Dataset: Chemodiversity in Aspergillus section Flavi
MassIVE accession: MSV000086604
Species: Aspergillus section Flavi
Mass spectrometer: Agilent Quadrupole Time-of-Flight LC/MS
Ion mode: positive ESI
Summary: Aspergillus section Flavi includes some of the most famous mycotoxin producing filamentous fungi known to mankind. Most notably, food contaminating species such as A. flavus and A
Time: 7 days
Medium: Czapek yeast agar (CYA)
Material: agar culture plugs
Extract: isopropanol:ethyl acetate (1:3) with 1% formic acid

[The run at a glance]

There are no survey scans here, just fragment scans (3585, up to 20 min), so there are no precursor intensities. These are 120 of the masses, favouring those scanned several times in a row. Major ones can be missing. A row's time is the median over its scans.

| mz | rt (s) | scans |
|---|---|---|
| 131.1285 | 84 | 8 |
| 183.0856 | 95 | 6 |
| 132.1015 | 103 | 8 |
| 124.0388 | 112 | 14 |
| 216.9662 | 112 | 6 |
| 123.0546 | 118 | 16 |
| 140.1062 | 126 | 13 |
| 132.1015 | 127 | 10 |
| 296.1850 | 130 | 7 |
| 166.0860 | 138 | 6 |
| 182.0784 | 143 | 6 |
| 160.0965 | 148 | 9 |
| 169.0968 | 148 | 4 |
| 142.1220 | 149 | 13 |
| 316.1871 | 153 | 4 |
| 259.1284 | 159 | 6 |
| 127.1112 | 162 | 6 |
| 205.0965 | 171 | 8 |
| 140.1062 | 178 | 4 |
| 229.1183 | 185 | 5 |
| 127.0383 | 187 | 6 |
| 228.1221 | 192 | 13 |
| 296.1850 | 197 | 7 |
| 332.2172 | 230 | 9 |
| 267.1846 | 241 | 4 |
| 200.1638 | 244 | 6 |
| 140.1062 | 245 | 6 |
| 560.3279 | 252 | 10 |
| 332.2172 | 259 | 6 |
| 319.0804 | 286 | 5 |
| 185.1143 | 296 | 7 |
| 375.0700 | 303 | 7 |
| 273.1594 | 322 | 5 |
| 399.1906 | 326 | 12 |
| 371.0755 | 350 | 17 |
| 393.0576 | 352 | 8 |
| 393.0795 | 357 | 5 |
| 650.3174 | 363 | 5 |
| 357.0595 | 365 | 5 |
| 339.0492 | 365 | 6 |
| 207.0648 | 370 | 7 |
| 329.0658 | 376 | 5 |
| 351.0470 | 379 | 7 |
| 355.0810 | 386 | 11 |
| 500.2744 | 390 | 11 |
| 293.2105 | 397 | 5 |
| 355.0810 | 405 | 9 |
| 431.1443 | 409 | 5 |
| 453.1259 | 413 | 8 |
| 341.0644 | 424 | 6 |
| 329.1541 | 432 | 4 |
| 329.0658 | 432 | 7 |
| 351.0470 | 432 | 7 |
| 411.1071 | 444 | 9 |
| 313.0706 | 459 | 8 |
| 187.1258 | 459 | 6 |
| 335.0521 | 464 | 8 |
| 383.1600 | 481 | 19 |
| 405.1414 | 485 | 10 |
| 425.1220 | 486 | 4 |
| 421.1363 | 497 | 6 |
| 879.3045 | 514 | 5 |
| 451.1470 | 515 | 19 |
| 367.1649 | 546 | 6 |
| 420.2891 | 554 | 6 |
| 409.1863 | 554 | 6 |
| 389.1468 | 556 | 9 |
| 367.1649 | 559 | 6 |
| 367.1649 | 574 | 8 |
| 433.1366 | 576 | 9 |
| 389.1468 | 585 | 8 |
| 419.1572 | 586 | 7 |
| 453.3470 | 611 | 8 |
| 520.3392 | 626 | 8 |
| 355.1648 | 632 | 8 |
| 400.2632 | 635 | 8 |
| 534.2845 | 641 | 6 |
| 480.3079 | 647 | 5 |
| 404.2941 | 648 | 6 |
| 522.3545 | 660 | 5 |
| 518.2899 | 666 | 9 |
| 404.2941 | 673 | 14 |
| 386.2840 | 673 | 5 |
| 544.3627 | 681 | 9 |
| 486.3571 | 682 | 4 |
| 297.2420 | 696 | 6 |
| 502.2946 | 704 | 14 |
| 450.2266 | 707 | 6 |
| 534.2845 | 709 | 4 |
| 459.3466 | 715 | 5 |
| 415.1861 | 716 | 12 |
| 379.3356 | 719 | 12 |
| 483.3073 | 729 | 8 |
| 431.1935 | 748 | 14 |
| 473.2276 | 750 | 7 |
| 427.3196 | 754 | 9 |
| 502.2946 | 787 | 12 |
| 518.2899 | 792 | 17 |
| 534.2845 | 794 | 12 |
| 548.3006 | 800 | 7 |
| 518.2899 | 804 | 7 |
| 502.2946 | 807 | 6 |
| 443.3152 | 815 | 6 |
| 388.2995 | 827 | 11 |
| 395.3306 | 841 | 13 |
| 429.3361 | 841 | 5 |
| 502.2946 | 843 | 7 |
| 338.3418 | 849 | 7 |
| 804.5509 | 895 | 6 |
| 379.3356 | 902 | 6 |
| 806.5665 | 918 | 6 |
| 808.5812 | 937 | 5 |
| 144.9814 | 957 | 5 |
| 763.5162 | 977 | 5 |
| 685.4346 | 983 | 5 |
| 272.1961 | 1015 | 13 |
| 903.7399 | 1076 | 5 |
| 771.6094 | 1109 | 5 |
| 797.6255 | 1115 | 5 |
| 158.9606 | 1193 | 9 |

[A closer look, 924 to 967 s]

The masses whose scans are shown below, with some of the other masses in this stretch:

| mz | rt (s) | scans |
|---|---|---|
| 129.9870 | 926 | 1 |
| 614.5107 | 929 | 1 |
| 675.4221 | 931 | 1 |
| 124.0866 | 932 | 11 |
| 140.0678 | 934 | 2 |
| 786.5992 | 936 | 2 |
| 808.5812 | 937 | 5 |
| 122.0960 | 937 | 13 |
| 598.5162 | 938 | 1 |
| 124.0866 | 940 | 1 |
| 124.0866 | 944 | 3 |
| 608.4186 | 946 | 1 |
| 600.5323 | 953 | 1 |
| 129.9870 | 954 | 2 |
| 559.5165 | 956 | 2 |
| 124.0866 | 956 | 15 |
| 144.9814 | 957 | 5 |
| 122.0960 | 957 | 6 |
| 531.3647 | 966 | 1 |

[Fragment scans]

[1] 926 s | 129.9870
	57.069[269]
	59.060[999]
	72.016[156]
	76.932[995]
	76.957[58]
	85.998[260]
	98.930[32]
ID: Precursor loses CO2 to 85.998.

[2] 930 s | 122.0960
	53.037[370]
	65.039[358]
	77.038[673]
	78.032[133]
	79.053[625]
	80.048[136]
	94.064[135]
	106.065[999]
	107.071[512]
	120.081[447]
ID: Ion C8H12N+, likely [M+H]+ of C8H11N; structure open. Confidence 0.98.
Chance of each structure for C8H11N [M+H]+:
2,4,6-Trimethylpyridine, Cc1cc(C)nc(C)c1 0.28
2,3,6-trimethylpyridine, Cc1ccc(C)c(C)n1 0.06
2,3,5-Trimethylpyridine, Cc1cnc(C)c(C)c1 0.04
something else 0.62

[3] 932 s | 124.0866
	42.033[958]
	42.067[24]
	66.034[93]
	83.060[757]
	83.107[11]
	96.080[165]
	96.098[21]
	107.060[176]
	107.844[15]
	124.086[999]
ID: Ion formula C6H10N3+; adduct and structure open. Confidence 1.00.

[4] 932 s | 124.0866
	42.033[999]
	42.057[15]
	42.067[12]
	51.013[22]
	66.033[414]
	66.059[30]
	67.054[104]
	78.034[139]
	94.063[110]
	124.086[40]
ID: Ion C6H10N3+, likely [M+H]+ of C6H9N3; structure open. Confidence 0.93.
Chance of each structure for C6H9N3 [M+H]+:
2,4,6-trimethyl-1,3,5-triazine, Cc1nc(C)nc(C)n1 0.17
2-amino-4,6-dimethylpyrimidine, Cc1cc(C)nc(N)n1 0.05
Cyanomethine, Cc1cc(N)nc(C)n1 0.04
something else 0.74

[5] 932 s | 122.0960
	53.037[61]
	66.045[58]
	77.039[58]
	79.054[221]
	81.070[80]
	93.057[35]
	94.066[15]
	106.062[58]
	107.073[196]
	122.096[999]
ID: Ion formula C8H12N+; adduct and structure open. Confidence 1.00.

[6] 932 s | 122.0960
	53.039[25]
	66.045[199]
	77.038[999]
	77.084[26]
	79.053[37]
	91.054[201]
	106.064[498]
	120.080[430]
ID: Ion C8H12N+, likely [M+H]+ of C8H11N; structure open. Confidence 0.95.
Chance of each structure for C8H11N [M+H]+:
2,4,6-Trimethylpyridine, Cc1cc(C)nc(C)c1 0.18
2,3,6-trimethylpyridine, Cc1ccc(C)c(C)n1 0.06
2,3,5-Trimethylpyridine, Cc1cnc(C)c(C)c1 0.05
2,4,5-trimethylpyridine, Cc1cc(C)c(C)cn1 0.04
something else 0.67

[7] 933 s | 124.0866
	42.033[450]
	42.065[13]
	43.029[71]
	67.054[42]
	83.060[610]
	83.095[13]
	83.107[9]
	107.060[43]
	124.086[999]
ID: Ion formula C6H10N3+; adduct and structure open. Confidence 1.00.

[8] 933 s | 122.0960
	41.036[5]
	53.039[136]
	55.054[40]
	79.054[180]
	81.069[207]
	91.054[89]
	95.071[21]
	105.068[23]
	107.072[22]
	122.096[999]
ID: Ion formula C8H12N+; adduct and structure open. Confidence 1.00. Likely class: Pyridines and derivatives.

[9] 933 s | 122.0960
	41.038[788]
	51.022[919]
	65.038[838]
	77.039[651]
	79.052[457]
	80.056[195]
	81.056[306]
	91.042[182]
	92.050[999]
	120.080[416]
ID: Ion C8H12N+, likely [M+H]+ of C8H11N; structure open. Confidence 0.95.
Chance of each structure for C8H11N [M+H]+:
2,3,6-trimethylpyridine, Cc1ccc(C)c(C)n1 0.08
2,4,6-Trimethylpyridine, Cc1cc(C)nc(C)c1 0.04
something else 0.88

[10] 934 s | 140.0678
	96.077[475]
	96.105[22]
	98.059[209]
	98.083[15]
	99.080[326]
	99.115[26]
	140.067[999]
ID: Precursor loses CO2 to 96.077. Ion formula probably C5H11NNaO2+. Confidence 0.68.
Chance of each structure for C5H11NO2 [M+Na]+:
tert-butyl carbamate, CC(C)(C)OC(N)=O 0.12
something else 0.88

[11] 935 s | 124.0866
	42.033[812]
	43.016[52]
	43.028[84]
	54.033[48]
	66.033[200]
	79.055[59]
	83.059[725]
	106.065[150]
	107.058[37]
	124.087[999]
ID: Ion formula C6H10N3+; adduct and structure open. Confidence 1.00.

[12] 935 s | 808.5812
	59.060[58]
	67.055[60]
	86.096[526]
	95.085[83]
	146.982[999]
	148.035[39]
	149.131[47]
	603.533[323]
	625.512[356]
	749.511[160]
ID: Precursor loses C3H9N to 749.511. Ion formula probably C44H84NNaO8P+. Confidence 0.77. Likely class: Glycerophospholipids.

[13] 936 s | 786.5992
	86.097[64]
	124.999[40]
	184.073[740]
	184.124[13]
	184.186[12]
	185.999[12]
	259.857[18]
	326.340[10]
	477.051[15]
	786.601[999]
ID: Lipid: PC 36:2 (C44H84NO8P, [M+H]+). Sum composition; the individual chains are not resolved.

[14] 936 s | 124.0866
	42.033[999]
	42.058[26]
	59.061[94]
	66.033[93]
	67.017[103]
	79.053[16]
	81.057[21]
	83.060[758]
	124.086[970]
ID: Ion formula C6H10N3+; adduct and structure open. Confidence 1.00.

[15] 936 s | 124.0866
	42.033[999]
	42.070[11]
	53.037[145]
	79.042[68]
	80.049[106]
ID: Ion formula C6H10N3+; adduct and structure open. Confidence 0.98.

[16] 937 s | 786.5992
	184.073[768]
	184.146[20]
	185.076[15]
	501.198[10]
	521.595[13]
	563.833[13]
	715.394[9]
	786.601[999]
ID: PC 36:2, C44H84NO8P, [M+H]+; phosphatidylcholine by its class-specific fragments. Only the total of carbons and double bonds is known.

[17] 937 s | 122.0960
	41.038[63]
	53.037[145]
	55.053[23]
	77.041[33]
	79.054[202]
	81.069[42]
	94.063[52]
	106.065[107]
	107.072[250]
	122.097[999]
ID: Ion formula C8H12N+; adduct and structure open. Confidence 1.00. Likely class: Pyridines and derivatives.

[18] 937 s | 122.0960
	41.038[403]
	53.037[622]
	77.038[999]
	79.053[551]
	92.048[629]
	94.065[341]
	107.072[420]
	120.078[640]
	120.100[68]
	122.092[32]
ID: Ion formula C8H12N+; adduct and structure open. Confidence 1.00. Likely class: Pyridines and derivatives.

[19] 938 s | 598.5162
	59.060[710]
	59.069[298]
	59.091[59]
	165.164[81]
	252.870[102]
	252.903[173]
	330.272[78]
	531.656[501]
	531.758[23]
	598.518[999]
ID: Small ions: 165.164 C12H21+, 59.060 C2H7N2+.

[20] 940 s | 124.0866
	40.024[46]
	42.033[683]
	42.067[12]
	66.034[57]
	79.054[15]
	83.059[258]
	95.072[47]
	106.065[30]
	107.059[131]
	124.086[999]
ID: Ion formula C6H10N3+; adduct and structure open. Confidence 1.00.

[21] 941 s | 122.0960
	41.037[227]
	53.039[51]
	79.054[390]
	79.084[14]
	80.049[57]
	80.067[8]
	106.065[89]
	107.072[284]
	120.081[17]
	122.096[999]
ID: Ion C8H12N+, likely [M+H]+ of C8H11N; structure open. Confidence 0.96. Likely class: Pyridines and derivatives.
Chance of each structure for C8H11N [M+H]+:
2,4,6-Trimethylpyridine, Cc1cc(C)nc(C)c1 0.48
2,3,6-trimethylpyridine, Cc1ccc(C)c(C)n1 0.06
something else 0.46

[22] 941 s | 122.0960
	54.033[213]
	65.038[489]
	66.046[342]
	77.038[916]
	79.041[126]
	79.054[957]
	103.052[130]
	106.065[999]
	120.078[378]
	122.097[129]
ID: Ion C8H12N+, likely [M+H]+ of C8H11N; structure open. Confidence 0.94.
Chance of each structure for C8H11N [M+H]+:
2,4,6-Trimethylpyridine, Cc1cc(C)nc(C)c1 0.28
2,3,6-trimethylpyridine, Cc1ccc(C)c(C)n1 0.06
2,3,5-Trimethylpyridine, Cc1cnc(C)c(C)c1 0.04
something else 0.62

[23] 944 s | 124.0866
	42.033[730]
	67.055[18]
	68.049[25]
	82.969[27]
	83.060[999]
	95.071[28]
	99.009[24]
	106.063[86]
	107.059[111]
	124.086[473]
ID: Ion formula C6H10N3+; adduct and structure open. Confidence 1.00.

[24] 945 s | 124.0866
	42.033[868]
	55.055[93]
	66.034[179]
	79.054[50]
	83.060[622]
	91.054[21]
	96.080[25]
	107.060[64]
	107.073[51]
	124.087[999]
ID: Ion formula C6H10N3+; adduct and structure open. Confidence 1.00.

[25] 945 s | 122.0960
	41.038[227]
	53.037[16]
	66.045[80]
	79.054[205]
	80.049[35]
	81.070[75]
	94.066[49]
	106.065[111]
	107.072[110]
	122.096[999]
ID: Ion formula C8H12N+; adduct and structure open. Confidence 1.00. Likely class: Pyridines and derivatives.

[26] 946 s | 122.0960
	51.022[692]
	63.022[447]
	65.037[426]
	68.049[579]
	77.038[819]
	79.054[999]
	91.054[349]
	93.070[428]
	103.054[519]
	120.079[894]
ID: Ion C8H12N+, likely [M+H]+ of C8H11N; structure open. Confidence 0.99. Likely class: Pyridines and derivatives.
Chance of each structure for C8H11N [M+H]+:
2,4,6-Trimethylpyridine, Cc1cc(C)nc(C)c1 0.30
2,4-Dimethylaniline, Cc1ccc(N)c(C)c1 0.04
3,5-Xylidine, Cc1cc(C)cc(N)c1 0.03
3,4-Dimethylaniline, Cc1ccc(N)cc1C 0.03
something else 0.60

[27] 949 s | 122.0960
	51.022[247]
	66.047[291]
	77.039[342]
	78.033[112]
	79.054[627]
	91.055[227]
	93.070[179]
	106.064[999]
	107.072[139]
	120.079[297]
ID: Ion C8H12N+, likely [M+H]+ of C8H11N; structure open. Confidence 0.96. Likely class: Pyridines and derivatives.
Chance of each structure for C8H11N [M+H]+:
2,4,6-Trimethylpyridine, Cc1cc(C)nc(C)c1 0.28
2,3,6-trimethylpyridine, Cc1ccc(C)c(C)n1 0.06
2,3,5-Trimethylpyridine, Cc1cnc(C)c(C)c1 0.04
something else 0.62

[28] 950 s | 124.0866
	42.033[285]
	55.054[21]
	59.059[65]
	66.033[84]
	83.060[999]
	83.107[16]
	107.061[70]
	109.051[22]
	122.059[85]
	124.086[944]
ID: Ion formula C6H10N3+; adduct and structure open. Confidence 1.00.

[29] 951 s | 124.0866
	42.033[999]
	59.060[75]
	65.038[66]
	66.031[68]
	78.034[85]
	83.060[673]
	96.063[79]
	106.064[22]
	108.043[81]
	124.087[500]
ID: Ion formula C6H10N3+; adduct and structure open. Confidence 0.98.

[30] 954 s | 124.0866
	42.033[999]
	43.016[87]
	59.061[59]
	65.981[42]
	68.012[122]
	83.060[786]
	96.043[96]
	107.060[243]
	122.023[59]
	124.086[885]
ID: Ion formula C6H10N3+; adduct and structure open. Confidence 1.00.

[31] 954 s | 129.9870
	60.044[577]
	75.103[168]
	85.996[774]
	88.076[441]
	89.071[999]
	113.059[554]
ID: Precursor loses CO2 to 85.996.

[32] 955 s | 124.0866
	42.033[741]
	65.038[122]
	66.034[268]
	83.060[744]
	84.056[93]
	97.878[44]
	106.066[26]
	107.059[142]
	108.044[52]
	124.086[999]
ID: Ion formula C6H10N3+; adduct and structure open. Confidence 1.00.

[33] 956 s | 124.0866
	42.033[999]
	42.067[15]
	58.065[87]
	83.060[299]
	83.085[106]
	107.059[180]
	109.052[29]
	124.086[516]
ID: Ion formula C6H10N3+; adduct and structure open. Confidence 1.00.

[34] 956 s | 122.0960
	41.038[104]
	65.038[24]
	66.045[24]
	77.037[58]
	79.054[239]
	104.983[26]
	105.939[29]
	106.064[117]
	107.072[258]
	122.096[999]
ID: Ion C8H12N+, likely [M+H]+ of C8H11N; structure open. Confidence 0.95.
Chance of each structure for C8H11N [M+H]+:
2,4,6-Trimethylpyridine, Cc1cc(C)nc(C)c1 0.48
2,3,6-trimethylpyridine, Cc1ccc(C)c(C)n1 0.06
something else 0.46

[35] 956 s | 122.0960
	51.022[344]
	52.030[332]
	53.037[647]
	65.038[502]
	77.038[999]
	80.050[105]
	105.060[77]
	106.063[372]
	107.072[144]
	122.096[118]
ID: Ion formula C8H12N+; adduct and structure open. Confidence 1.00.

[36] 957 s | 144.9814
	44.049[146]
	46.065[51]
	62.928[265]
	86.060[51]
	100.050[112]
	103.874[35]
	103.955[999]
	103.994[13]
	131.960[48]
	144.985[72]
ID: Likely inorganic or metal-containing ion. A better scan would help confirm this. Confidence 0.77.

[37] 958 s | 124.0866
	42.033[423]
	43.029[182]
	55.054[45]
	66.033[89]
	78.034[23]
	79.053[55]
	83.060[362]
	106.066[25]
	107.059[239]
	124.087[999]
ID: Ion formula C6H10N3+; adduct and structure open. Confidence 1.00.

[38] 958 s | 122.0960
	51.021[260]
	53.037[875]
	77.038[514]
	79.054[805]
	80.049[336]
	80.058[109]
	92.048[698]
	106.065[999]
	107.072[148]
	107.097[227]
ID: Ion formula C8H12N+; adduct and structure open. Confidence 1.00.

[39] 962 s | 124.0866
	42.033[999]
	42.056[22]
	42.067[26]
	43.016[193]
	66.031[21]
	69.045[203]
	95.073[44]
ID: Ion C6H10N3+, likely [M+H]+ of C6H9N3; structure open. Confidence 0.95.
Chance of each structure for C6H9N3 [M+H]+:
3,3'-Iminobispropanenitrile, N#CCCNCCC#N 0.16
2,4,6-trimethyl-1,3,5-triazine, Cc1nc(C)nc(C)n1 0.16
Cyanomethine, Cc1cc(N)nc(C)n1 0.07
something else 0.61

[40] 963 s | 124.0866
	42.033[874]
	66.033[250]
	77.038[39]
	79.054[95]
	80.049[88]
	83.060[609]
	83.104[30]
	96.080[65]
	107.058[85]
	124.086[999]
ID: Ion formula C6H10N3+; adduct and structure open. Confidence 1.00.

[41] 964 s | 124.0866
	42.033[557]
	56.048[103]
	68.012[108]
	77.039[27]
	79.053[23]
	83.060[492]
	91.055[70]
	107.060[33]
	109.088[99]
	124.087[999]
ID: Ion formula C6H10N3+; adduct and structure open. Confidence 1.00.

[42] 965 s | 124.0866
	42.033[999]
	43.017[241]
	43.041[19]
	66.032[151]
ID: Ion C6H10N3+, likely [M+H]+ of C6H9N3; structure open. Confidence 0.97.
Chance of each structure for C6H9N3 [M+H]+:
3,3'-Iminobispropanenitrile, N#CCCNCCC#N 0.16
2,4,6-trimethyl-1,3,5-triazine, Cc1nc(C)nc(C)n1 0.16
Cyanomethine, Cc1cc(N)nc(C)n1 0.07
something else 0.61

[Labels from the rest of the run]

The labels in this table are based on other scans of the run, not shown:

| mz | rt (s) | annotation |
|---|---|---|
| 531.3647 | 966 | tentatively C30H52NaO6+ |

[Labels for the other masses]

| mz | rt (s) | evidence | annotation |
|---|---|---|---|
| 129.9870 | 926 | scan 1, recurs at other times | unassigned (perhaps background, or a peak's tail) |
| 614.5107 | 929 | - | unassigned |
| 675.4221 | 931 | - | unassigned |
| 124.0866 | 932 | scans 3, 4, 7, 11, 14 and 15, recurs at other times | probably C6H9N3 [M+H]+ (perhaps background, or a peak's tail) |
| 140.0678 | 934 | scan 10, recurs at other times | tentatively C5H11NNaO2+ (perhaps background, or a peak's tail) |
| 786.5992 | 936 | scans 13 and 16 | PC 36:2, C44H84NO8P [M+H]+ |
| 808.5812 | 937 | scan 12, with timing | probably [M+Na]+ of the molecule that gives 786.5992 (PC 36:2) |
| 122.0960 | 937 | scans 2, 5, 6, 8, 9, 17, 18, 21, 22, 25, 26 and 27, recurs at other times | probably C8H11N [M+H]+ (perhaps background, or a peak's tail) |
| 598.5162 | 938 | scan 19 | unassigned |
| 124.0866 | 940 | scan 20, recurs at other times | C6H10N3+ (perhaps background, or a peak's tail) |
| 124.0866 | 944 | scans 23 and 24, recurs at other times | C6H10N3+ (perhaps background, or a peak's tail) |
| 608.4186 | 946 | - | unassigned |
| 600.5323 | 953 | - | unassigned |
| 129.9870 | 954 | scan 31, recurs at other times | unassigned (perhaps background, or a peak's tail) |
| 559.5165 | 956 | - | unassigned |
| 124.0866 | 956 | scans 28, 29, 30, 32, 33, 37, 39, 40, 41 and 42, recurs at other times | probably C6H9N3 [M+H]+ (perhaps background, or a peak's tail) |
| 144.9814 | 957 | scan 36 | probably an inorganic or metal-containing ion |
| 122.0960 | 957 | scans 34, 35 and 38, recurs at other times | probably C8H11N [M+H]+ (perhaps background, or a peak's tail) |

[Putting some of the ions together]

- At 936 s, 2 masses probably come from one molecule, PC 36:2 (C44H84NO8P): 786.5992 [M+H]+ and 808.5812 [M+Na]+.